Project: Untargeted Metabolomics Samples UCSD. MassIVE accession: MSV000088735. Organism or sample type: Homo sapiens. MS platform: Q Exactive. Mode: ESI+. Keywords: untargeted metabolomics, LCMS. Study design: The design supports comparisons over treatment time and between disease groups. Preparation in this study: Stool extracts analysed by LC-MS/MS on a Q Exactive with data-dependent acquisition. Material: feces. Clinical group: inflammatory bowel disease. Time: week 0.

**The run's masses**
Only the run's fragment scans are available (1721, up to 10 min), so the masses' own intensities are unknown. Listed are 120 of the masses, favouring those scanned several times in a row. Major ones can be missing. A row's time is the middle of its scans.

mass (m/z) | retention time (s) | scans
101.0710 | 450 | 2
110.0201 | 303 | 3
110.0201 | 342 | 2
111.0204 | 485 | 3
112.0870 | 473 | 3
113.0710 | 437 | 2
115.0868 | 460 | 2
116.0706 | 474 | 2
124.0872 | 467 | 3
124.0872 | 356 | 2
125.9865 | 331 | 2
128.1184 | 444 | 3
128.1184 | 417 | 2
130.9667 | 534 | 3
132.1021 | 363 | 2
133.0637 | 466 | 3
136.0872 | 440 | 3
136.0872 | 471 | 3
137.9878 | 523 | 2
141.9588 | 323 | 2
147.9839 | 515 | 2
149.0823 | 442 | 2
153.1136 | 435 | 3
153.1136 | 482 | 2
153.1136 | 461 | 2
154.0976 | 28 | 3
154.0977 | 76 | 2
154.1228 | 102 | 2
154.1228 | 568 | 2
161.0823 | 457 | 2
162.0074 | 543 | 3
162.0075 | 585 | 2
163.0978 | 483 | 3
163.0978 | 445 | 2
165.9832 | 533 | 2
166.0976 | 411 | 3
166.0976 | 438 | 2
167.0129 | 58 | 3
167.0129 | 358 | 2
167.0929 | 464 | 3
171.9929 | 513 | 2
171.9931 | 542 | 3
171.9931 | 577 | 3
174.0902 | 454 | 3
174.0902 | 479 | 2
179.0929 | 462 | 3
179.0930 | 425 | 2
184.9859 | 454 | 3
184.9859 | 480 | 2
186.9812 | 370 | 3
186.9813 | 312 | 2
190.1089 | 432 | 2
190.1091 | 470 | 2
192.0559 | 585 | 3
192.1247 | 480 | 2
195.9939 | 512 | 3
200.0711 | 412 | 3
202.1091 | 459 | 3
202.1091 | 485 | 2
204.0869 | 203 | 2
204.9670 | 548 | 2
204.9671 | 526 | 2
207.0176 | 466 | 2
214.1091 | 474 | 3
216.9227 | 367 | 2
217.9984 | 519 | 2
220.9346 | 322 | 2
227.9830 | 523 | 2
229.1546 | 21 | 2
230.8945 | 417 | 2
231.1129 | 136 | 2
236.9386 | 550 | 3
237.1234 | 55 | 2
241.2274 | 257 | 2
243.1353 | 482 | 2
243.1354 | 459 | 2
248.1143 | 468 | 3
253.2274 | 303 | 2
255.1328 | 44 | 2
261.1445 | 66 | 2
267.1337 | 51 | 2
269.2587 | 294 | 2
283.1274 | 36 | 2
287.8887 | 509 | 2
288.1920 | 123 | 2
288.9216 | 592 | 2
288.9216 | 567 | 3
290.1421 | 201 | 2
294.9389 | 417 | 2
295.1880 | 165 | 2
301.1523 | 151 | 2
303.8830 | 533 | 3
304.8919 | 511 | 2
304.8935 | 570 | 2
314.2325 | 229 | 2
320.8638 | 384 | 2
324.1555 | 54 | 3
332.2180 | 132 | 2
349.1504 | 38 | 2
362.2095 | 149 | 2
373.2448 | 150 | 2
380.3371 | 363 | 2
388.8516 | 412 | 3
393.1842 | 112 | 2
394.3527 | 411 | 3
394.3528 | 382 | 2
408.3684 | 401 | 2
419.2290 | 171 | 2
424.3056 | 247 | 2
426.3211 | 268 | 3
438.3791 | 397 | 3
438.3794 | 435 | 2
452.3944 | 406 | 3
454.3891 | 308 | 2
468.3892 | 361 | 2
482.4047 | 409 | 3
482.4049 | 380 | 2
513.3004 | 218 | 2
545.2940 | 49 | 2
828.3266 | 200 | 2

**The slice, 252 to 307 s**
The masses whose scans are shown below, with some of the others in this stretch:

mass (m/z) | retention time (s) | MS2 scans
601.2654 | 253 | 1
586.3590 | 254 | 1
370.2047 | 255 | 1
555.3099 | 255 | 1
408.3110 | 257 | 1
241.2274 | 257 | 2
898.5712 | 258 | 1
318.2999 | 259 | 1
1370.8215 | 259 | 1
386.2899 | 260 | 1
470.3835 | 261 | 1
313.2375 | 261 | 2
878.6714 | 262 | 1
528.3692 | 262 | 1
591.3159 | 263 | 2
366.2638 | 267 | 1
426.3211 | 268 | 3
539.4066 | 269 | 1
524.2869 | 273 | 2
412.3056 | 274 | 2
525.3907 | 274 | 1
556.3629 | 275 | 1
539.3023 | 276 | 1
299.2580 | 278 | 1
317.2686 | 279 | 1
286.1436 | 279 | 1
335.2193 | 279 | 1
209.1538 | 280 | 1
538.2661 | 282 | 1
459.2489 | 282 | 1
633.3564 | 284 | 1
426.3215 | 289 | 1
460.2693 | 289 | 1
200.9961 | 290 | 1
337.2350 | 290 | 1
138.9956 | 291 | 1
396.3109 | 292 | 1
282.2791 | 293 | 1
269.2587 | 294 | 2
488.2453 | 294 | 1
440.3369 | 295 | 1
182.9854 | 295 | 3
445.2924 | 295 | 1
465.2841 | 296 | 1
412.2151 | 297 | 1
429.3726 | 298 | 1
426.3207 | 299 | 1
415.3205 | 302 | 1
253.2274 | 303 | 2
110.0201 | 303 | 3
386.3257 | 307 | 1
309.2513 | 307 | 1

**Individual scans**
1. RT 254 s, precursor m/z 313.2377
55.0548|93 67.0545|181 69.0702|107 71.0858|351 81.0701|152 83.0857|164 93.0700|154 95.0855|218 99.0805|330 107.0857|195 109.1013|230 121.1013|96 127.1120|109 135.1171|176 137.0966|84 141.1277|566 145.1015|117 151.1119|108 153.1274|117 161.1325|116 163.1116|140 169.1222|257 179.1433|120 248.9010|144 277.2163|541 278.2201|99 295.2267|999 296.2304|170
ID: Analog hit: FA 18:2;O | [M+H]+ | delta +15.9949 | +O. Likely C18H32O4, observed as [M+H]+. The scaffold is a hypothesis.
Peak assignments:
  295.2267 = C18H31O3+ (H2O lost)
  277.2163 = C18H29O2+ (2 H2O lost)
  179.1433 = C12H19O+
  169.1222 = C10H17O2+
  163.1116 = C11H15O+
  161.1325 = C12H17+
  153.1274 = C10H17O+
  151.1119 = C10H15O+
  145.1015 = C11H13+
  137.0966 = C9H13O+
  135.1171 = C10H15+
  127.1120 = C8H15O+
  121.1013 = C9H13+
  109.1013 = C8H13+
  107.0857 = C8H11+
  99.0805 = C6H11O+
  95.0855 = C7H11+
  93.0700 = C7H9+
  83.0857 = C6H11+
  81.0701 = C6H9+
  71.0858 = C5H11+
  69.0702 = C5H9+
  67.0545 = C5H7+
  55.0548 = C4H7+

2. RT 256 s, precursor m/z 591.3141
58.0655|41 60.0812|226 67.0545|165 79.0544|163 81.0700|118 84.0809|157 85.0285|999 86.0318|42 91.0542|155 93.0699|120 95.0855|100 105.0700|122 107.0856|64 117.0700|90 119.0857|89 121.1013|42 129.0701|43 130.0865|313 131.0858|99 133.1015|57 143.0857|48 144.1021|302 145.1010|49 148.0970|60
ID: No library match. Formula: undetermined. Low-mass fragments fit 148.0970 C6H14NO3+, 144.1021 C7H14NO2+, 133.1015 C10H13+, 131.0858 C10H11+, 130.0865 C6H12NO2+, 119.0857 C9H11+, 117.0700 C9H9+, 107.0856 C8H11+, 105.0700 C8H9+, 95.0855 C7H11+, 93.0699 C7H9+, 91.0542 C7H7+, 85.0285 C4H5O2+, 84.0809 C5H10N+, 81.0700 C6H9+, 79.0544 C6H7+, 67.0545 C5H7+, 60.0812 C3H10N+.

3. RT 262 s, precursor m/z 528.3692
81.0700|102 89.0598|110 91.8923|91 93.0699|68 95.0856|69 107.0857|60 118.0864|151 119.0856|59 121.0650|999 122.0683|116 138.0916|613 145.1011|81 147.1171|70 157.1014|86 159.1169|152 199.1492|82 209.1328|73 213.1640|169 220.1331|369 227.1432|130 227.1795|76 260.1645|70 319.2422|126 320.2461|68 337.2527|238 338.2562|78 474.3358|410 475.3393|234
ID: Likely formula C32H49NO5 ([M+H]+, ion C32H50NO5+). Confidence 0.91. Class: Steroids and steroid derivatives.
Possible structures for C32H49NO5 [M+H]+ (probability):
  CC(CCC(=O)NCCc1ccc(O)cc1)C1CCC2C3C(O)C(O)C4CC(O)CCC4(C)C3CCC12C (in silico) 0.21
  not listed 0.79
Peak assignments:
  474.3358 = C32H44NO2+ (3 H2O lost)
  337.2527 = C24H33O+
  319.2422 = C24H31+
  260.1645 = C16H22NO2+
  227.1795 = C17H23+
  227.1432 = C16H19O+
  220.1331 = C13H18NO2+
  213.1640 = C16H21+
  209.1328 = C16H17+
  199.1492 = C15H19+
  159.1169 = C12H15+
  157.1014 = C12H13+
  147.1171 = C11H15+
  145.1011 = C11H13+
  138.0916 = C8H12NO+
  121.0650 = C8H9O+
  119.0856 = C9H11+
  118.0864 = C5H12NO2+
  107.0857 = C8H11+
  95.0856 = C7H11+
  93.0699 = C7H9+
  81.0700 = C6H9+

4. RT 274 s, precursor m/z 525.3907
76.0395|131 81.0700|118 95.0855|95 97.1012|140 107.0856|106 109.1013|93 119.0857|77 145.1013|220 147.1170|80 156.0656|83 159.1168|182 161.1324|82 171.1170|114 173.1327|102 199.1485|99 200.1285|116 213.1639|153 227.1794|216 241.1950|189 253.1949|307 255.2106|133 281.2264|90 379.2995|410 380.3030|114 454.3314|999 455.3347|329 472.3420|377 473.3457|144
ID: Level 3: related to the [M+NH4]+ ion of trihydroxycholestanoic acid, CC(CCCC(C)C1CCC2C3C(O)CC4CC(O)CCC4(C)C3CC(O)C12C)C(=O)O, with +C2H3NO (+57.0215 Da). Ion C29H53N2O6+, neutral C29H49NO6. The scaffold is a hypothesis.
Peak assignments:
  472.3420 = C29H46NO4+ (2 H2O + NH3 lost)
  454.3314 = C29H44NO3+
  379.2995 = C27H39O+
  255.2106 = C19H27+
  253.1949 = C19H25+
  241.1950 = C18H25+
  227.1794 = C17H23+
  213.1639 = C16H21+
  199.1485 = C15H19+
  173.1327 = C13H17+
  171.1170 = C13H15+
  161.1324 = C12H17+
  159.1168 = C12H15+
  147.1170 = C11H15+
  145.1013 = C11H13+
  119.0857 = C9H11+
  109.1013 = C8H13+
  107.0856 = C8H11+
  97.1012 = C7H13+
  95.0855 = C7H11+
  81.0700 = C6H9+

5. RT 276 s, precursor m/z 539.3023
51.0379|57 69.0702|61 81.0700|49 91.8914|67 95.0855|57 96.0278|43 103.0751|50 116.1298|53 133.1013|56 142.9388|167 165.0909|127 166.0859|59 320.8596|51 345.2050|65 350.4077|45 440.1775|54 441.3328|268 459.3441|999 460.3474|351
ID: Likely formula C27H48O7S ([M+Na]+, ion C27H48NaO7S+). Confidence 0.93. Class: Steroids and steroid derivatives.
Peak assignments:
  459.3441 = C27H48NaO4+ (SO3 lost)
  345.2050 = C19H30NaO4+
  165.0909 = C10H13O2+
  133.1013 = C10H13+
  103.0751 = C5H11O2+
  95.0855 = C7H11+
  81.0700 = C6H9+
  69.0702 = C5H9+

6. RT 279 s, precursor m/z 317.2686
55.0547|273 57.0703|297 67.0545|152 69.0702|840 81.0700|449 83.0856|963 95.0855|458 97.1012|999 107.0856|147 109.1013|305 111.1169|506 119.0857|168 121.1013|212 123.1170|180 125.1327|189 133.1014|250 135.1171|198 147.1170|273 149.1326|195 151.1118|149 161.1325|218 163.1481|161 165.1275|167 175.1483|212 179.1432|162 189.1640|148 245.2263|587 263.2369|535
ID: Likely formula C18H36O4 ([M+H]+, ion C18H37O4+). Confidence 0.98. Class: Fatty Acyls.
Peak assignments:
  263.2369 = C18H31O+ (3 H2O lost)
  245.2263 = C18H29+
  165.1275 = C11H17O+
  163.1481 = C12H19+
  161.1325 = C12H17+
  151.1118 = C10H15O+
  149.1326 = C11H17+
  147.1170 = C11H15+
  135.1171 = C10H15+
  133.1014 = C10H13+
  125.1327 = C9H17+
  123.1170 = C9H15+
  121.1013 = C9H13+
  119.0857 = C9H11+
  111.1169 = C8H15+
  109.1013 = C8H13+
  107.0856 = C8H11+
  97.1012 = C7H13+
  95.0855 = C7H11+
  83.0856 = C6H11+
  81.0700 = C6H9+
  69.0702 = C5H9+
  67.0545 = C5H7+
  57.0703 = C4H9+
  55.0547 = C4H7+

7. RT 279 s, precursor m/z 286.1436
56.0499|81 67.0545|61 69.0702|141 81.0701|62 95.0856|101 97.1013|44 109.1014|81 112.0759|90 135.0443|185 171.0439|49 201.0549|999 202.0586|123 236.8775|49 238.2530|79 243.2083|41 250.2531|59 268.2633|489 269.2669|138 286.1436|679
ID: The ion is C17H20NO3+. Confidence 1.00. Class: Benzodioxoles.
Peak assignments:
  286.1436 = precursor
  201.0549 = C12H9O3+ (C5H11N lost)
  171.0439 = C11H7O2+
  135.0443 = C8H7O2+
  112.0759 = C6H10NO+
  109.1014 = C8H13+
  97.1013 = C7H13+
  95.0856 = C7H11+
  81.0701 = C6H9+
  69.0702 = C5H9+
  67.0545 = C5H7+
  56.0499 = C3H6N+

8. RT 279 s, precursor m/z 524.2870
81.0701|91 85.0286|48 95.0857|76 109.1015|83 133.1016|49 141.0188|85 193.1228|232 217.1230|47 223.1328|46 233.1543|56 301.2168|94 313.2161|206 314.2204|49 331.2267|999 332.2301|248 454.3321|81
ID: Tentative composition C27H42NO9+. This scan alone may not settle the call. Confidence 0.57.
Peak assignments:
  331.2267 = C21H31O3+
  313.2161 = C21H29O2+
  301.2168 = C20H29O2+
  233.1543 = C15H21O2+
  223.1328 = C13H19O3+
  217.1230 = C14H17O2+
  193.1228 = C12H17O2+
  141.0188 = C6H5O4+
  133.1016 = C10H13+
  109.1015 = C8H13+
  95.0857 = C7H11+
  85.0286 = C4H5O2+
  81.0701 = C6H9+

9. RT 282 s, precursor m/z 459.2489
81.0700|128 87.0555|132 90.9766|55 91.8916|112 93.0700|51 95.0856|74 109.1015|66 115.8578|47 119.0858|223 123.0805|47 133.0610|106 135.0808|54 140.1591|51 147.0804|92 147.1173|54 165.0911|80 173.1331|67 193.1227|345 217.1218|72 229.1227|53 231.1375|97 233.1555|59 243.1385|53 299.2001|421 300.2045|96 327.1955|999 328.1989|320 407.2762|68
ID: Likely formula C25H34N2O6 ([M+H]+, ion C25H35N2O6+). Confidence 0.92.
Possible structures for C25H34N2O6 [M+H]+ (probability):
  CCCCCc1cc(O)c2c(c1)OC(C)(C)C1CCC(C(=O)NC(CC(N)=O)C(=O)O)=CC21 (in silico) 0.14
  C=C(C)C1CCC(C(=O)NC(CC(N)=O)C(=O)O)=CC1c1c(O)cc(CCCCC)cc1O (in silico) 0.06
  not listed 0.80
Peak assignments:
  327.1955 = C21H27O3+
  299.2001 = C20H27O2+
  243.1385 = C16H19O2+
  231.1375 = C15H19O2+
  229.1227 = C15H17O2+
  217.1218 = C14H17O2+
  193.1227 = C12H17O2+
  173.1331 = C13H17+
  165.0911 = C10H13O2+
  147.1173 = C11H15+
  147.0804 = C10H11O+
  135.0808 = C9H11O+
  133.0610 = C4H9N2O3+
  123.0805 = C8H11O+
  119.0858 = C9H11+
  109.1015 = C8H13+
  95.0856 = C7H11+
  93.0700 = C7H9+
  87.0555 = C3H7N2O+
  81.0700 = C6H9+

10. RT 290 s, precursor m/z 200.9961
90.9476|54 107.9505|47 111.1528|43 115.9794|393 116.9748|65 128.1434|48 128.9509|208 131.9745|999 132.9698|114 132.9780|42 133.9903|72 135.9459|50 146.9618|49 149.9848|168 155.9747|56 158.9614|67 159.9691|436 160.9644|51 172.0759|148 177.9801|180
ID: Likely inorganic or metal-containing ion. Confidence 0.80.

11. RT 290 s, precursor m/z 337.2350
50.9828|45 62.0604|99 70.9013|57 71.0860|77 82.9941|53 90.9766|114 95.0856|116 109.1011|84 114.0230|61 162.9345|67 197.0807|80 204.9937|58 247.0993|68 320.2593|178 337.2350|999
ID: Tentative composition C18H34NaO4+. This scan alone may not settle the call.

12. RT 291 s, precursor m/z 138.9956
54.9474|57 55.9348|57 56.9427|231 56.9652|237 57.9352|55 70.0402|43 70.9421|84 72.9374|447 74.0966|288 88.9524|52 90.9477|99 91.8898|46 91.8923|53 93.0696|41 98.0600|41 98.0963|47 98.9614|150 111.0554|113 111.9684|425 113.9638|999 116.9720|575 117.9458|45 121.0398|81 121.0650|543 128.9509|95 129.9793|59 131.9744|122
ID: Likely inorganic or metal-containing ion. Confidence 0.80.

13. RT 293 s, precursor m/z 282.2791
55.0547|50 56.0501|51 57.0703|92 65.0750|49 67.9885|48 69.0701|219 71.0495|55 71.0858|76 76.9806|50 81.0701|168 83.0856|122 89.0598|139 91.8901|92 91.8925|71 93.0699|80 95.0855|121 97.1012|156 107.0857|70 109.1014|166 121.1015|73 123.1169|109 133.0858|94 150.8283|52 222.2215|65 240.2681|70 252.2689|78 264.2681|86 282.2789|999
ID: The ion is C18H36NO+. Confidence 1.00.
Peak assignments:
  282.2789 = precursor
  264.2681 = C18H34N+ (H2O lost)
  252.2689 = C17H34N+ (CH2O lost)
  240.2681 = C16H34N+ (C2H2O lost)
  222.2215 = C15H28N+ (C3H8O lost)
  123.1169 = C9H15+
  121.1015 = C9H13+
  109.1014 = C8H13+
  107.0857 = C8H11+
  97.1012 = C7H13+
  95.0855 = C7H11+
  93.0699 = C7H9+
  83.0856 = C6H11+
  81.0701 = C6H9+
  71.0858 = C5H11+
  71.0495 = C4H7O+
  69.0701 = C5H9+
  57.0703 = C4H9+
  56.0501 = C3H6N+
  55.0547 = C4H7+

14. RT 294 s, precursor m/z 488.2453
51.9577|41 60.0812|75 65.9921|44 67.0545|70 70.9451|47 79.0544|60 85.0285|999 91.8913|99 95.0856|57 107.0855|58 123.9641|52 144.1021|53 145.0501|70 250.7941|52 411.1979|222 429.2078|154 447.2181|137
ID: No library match. Formula: undetermined. Low-mass fragments fit 145.0501 C6H9O4+, 144.1021 C7H14NO2+, 107.0855 C8H11+, 95.0856 C7H11+, 85.0285 C4H5O2+, 79.0544 C6H7+, 67.0545 C5H7+, 60.0812 C3H10N+.

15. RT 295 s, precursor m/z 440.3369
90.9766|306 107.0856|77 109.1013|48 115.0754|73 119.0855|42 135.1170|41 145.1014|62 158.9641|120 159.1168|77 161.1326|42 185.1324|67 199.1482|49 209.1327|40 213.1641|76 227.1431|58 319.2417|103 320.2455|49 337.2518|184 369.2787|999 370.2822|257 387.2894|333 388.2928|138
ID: Likely Cholic Acid, Methyl Ester, COC(=O)CCC(C)C1CCC2C3C(O)CC4CC(O)CCC4(C)C3CC(O)C12C or a close isomer (C25H42O5, [M+NH4]+). Confidence 0.90. Class: Steroids and steroid derivatives.
Possible structures for C25H42O5 [M+NH4]+ (probability):
  Cholic Acid, Methyl Ester, COC(=O)CCC(C)C1CCC2C3C(O)CC4CC(O)CCC4(C)C3CC(O)C12C 0.27
  CC(CC(C)C1CCC2C3C(O)CC4CC(O)CCC4(C)C3CC(O)C12C)C(=O)O 0.06
  COC(=O)CCC(C)C1CC(O)C2C3C(O)CC4CC(O)CCC4(C)C3CCC12C 0.03
  not listed 0.64
Peak assignments:
  387.2894 = C25H39O3+ (2 H2O + NH3 lost)
  369.2787 = C25H37O2+
  227.1431 = C16H19O+
  213.1641 = C16H21+
  209.1327 = C16H17+
  199.1482 = C15H19+
  185.1324 = C14H17+
  161.1326 = C12H17+
  159.1168 = C12H15+
  145.1014 = C11H13+
  135.1170 = C10H15+
  119.0855 = C9H11+
  115.0754 = C6H11O2+
  109.1013 = C8H13+
  107.0856 = C8H11+

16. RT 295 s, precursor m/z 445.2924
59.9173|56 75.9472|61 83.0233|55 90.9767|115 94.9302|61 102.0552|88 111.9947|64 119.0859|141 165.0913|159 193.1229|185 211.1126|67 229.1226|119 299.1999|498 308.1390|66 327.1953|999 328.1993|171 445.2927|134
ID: Comes out with scan 15, and the two masses fit one molecule, C25H42O5, as [M+NH4]+ there and [M+Na]+ here. From this scan alone: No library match. Formula: undetermined. Low-mass fragments fit 165.0913 C10H13O2+, 119.0859 C9H11+, 102.0552 C4H8NO2+.

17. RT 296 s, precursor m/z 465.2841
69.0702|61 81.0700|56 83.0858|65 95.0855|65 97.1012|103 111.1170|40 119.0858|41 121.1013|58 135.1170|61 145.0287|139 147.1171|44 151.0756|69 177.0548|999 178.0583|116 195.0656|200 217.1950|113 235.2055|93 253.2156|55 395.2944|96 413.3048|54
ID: Likely formula C26H40O7 ([M+H]+, ion C26H41O7+). Confidence 0.91.
Possible structures for C26H40O7 [M+H]+ (probability):
  COc1cc(C=CC(=O)OC(CCCCCCO)CCCCCCCCC(=O)O)ccc1O (in silico) 0.09
  COc1cc(C=CC(=O)OCCCCCCC(O)CCCCCCCCC(=O)O)ccc1O (in silico) 0.03
  not listed 0.88
Peak assignments:
  253.2156 = C16H29O2+
  235.2055 = C16H27O+
  217.1950 = C16H25+
  195.0656 = C10H11O4+
  177.0548 = C10H9O3+
  151.0756 = C9H11O2+
  147.1171 = C11H15+
  145.0287 = C9H5O2+
  135.1170 = C10H15+
  121.1013 = C9H13+
  119.0858 = C9H11+
  111.1170 = C8H15+
  97.1012 = C7H13+
  95.0855 = C7H11+
  83.0858 = C6H11+
  81.0700 = C6H9+
  69.0702 = C5H9+

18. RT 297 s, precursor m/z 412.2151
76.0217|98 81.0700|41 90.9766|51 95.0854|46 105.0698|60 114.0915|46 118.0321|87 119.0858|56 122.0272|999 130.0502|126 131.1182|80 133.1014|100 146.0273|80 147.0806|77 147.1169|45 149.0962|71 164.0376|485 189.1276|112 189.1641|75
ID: Likely formula C21H33NO5S ([M+H]+, ion C21H34NO5S+). Confidence 0.91. Class: Carboxylic acids and derivatives.
Possible structures for C21H33NO5S [M+H]+ (probability):
  CCCCCCCC=CC=CC=CC(CC(=O)O)SCC(NC(C)=O)C(=O)O (in silico) 0.14
  CCCCCC=CC=CC=CC(CCCC(=O)O)SCC(NC(C)=O)C(=O)O (in silico) 0.03
  not listed 0.83
Peak assignments:
  189.1641 = C14H21+
  189.1276 = C13H17O+
  164.0376 = C5H10NO3S+
  149.0962 = C10H13O+
  147.1169 = C11H15+
  147.0806 = C10H11O+
  146.0273 = C5H8NO2S+
  133.1014 = C10H13+
  130.0502 = C5H8NO3+
  122.0272 = C3H8NO2S+
  119.0858 = C9H11+
  118.0321 = C4H8NOS+
  114.0915 = C6H12NO+
  105.0698 = C8H9+
  95.0854 = C7H11+
  81.0700 = C6H9+
  76.0217 = C2H6NS+

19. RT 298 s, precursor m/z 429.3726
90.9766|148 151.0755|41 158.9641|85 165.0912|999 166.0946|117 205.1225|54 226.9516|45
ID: Likely formula C29H48O2 ([M+H]+, ion C29H49O2+). Confidence 0.74. Class: Prenol lipids.
Possible structures (probability):
  Cc1c(C)c2c(c(C)c1O)CCC(C)(C=CCC(C)CCCC(C)CCCC(C)C)O2 as [M+H]+ 0.13
  Cc1c(C)c2c(c(C)c1O)CCC(C)(CCCC(C)CCCC(C)CCCC(C)(C)O)O2 as [M+H-H2O]+ 0.07
  13-hydroxy-alpha-tocopherol, Cc1c(C)c2c(c(C)c1O)CCC(C)(CCCC(C)CCCC(C)CCCC(C)CO)O2 as [M+H-H2O]+ 0.04
  not listed 0.76
Peak assignments:
  205.1225 = C13H17O2+
  165.0912 = C10H13O2+
  151.0755 = C9H11O2+

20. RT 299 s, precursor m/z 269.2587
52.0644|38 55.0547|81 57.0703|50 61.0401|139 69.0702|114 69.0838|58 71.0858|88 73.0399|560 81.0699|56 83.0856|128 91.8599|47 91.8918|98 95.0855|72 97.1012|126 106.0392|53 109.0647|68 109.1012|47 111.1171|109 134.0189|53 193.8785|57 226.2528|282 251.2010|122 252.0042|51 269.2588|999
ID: Likely formula C16H32N2O ([M+H]+, ion C16H33N2O+). Confidence 0.78.
Peak assignments:
  269.2588 = precursor
  226.2528 = C15H32N+ (HNCO lost)
  111.1171 = C8H15+
  109.1012 = C8H13+
  109.0647 = C7H9O+
  97.1012 = C7H13+
  95.0855 = C7H11+
  83.0856 = C6H11+
  81.0699 = C6H9+
  73.0399 = C2H5N2O+
  71.0858 = C5H11+
  69.0702 = C5H9+
  57.0703 = C4H9+
  55.0547 = C4H7+

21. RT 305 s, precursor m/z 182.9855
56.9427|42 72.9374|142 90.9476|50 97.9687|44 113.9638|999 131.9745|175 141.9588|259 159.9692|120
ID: Likely inorganic or metal-containing ion. Confidence 0.80.

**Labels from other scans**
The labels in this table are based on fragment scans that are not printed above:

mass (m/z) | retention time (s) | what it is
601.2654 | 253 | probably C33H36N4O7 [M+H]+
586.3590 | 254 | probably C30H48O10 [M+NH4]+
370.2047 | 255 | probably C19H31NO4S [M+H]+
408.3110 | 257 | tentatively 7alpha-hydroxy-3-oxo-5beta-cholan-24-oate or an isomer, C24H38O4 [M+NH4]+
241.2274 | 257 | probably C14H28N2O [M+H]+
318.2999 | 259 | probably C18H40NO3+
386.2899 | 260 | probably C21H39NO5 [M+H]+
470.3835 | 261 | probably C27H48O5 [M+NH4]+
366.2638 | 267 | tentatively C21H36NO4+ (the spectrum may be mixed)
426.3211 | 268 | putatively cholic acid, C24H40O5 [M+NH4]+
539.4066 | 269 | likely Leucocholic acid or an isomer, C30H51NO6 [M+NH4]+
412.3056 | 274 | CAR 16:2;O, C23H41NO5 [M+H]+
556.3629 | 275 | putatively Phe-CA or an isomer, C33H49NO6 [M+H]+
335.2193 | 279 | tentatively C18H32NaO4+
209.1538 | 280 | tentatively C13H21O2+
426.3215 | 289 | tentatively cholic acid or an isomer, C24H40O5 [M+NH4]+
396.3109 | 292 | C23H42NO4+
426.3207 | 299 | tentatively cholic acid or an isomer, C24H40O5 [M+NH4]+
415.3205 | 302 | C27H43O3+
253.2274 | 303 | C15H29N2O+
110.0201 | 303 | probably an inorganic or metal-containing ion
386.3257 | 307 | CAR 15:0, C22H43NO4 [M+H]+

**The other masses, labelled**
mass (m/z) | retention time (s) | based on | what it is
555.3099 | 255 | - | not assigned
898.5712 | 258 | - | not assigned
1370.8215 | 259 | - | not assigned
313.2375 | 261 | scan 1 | probably C18H32O4 [M+H]+
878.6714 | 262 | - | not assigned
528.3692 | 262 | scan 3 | probably C32H49NO5 [M+H]+
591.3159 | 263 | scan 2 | not assigned
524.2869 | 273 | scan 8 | tentatively C27H42NO9+
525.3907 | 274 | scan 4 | probably C29H49NO6 [M+NH4]+
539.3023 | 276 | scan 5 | probably C27H48O7S [M+Na]+
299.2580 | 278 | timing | probably [M+H-H2O]+ of the molecule that gives 317.2686 (C18H36O4)
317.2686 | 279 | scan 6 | probably C18H36O4 [M+H]+
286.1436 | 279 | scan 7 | C17H20NO3+
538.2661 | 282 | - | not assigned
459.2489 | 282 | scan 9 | probably C25H34N2O6 [M+H]+
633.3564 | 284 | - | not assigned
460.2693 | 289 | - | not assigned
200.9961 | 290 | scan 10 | probably an inorganic or metal-containing ion
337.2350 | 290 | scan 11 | tentatively C18H34NaO4+
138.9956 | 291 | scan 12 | probably an inorganic or metal-containing ion
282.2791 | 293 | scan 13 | C18H36NO+
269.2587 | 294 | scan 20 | probably C16H32N2O [M+H]+
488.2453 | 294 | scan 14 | not assigned
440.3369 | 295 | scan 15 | likely Cholic Acid, Methyl Ester or an isomer, C25H42O5 [M+NH4]+
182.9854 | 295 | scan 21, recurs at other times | probably an inorganic or metal-containing ion (perhaps background, or a peak's tail)
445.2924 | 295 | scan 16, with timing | probably [M+Na]+ of the molecule that gives 440.3369 (likely Cholic Acid, Methyl Ester or an isomer)
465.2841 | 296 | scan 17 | probably C26H40O7 [M+H]+
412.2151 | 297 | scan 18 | probably C21H33NO5S [M+H]+
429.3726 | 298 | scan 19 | probably C29H48O2 [M+H]+
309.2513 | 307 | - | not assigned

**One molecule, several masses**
- At 279 s, 2 masses probably come from one molecule, C18H36O4: 317.2686 [M+H]+ and 299.2580 [M+H-H2O]+.
- At 295 s, 2 masses probably come from one molecule, likely Cholic Acid, Methyl Ester or an isomer (C25H42O5): 440.3369 [M+NH4]+ and 445.2924 [M+Na]+.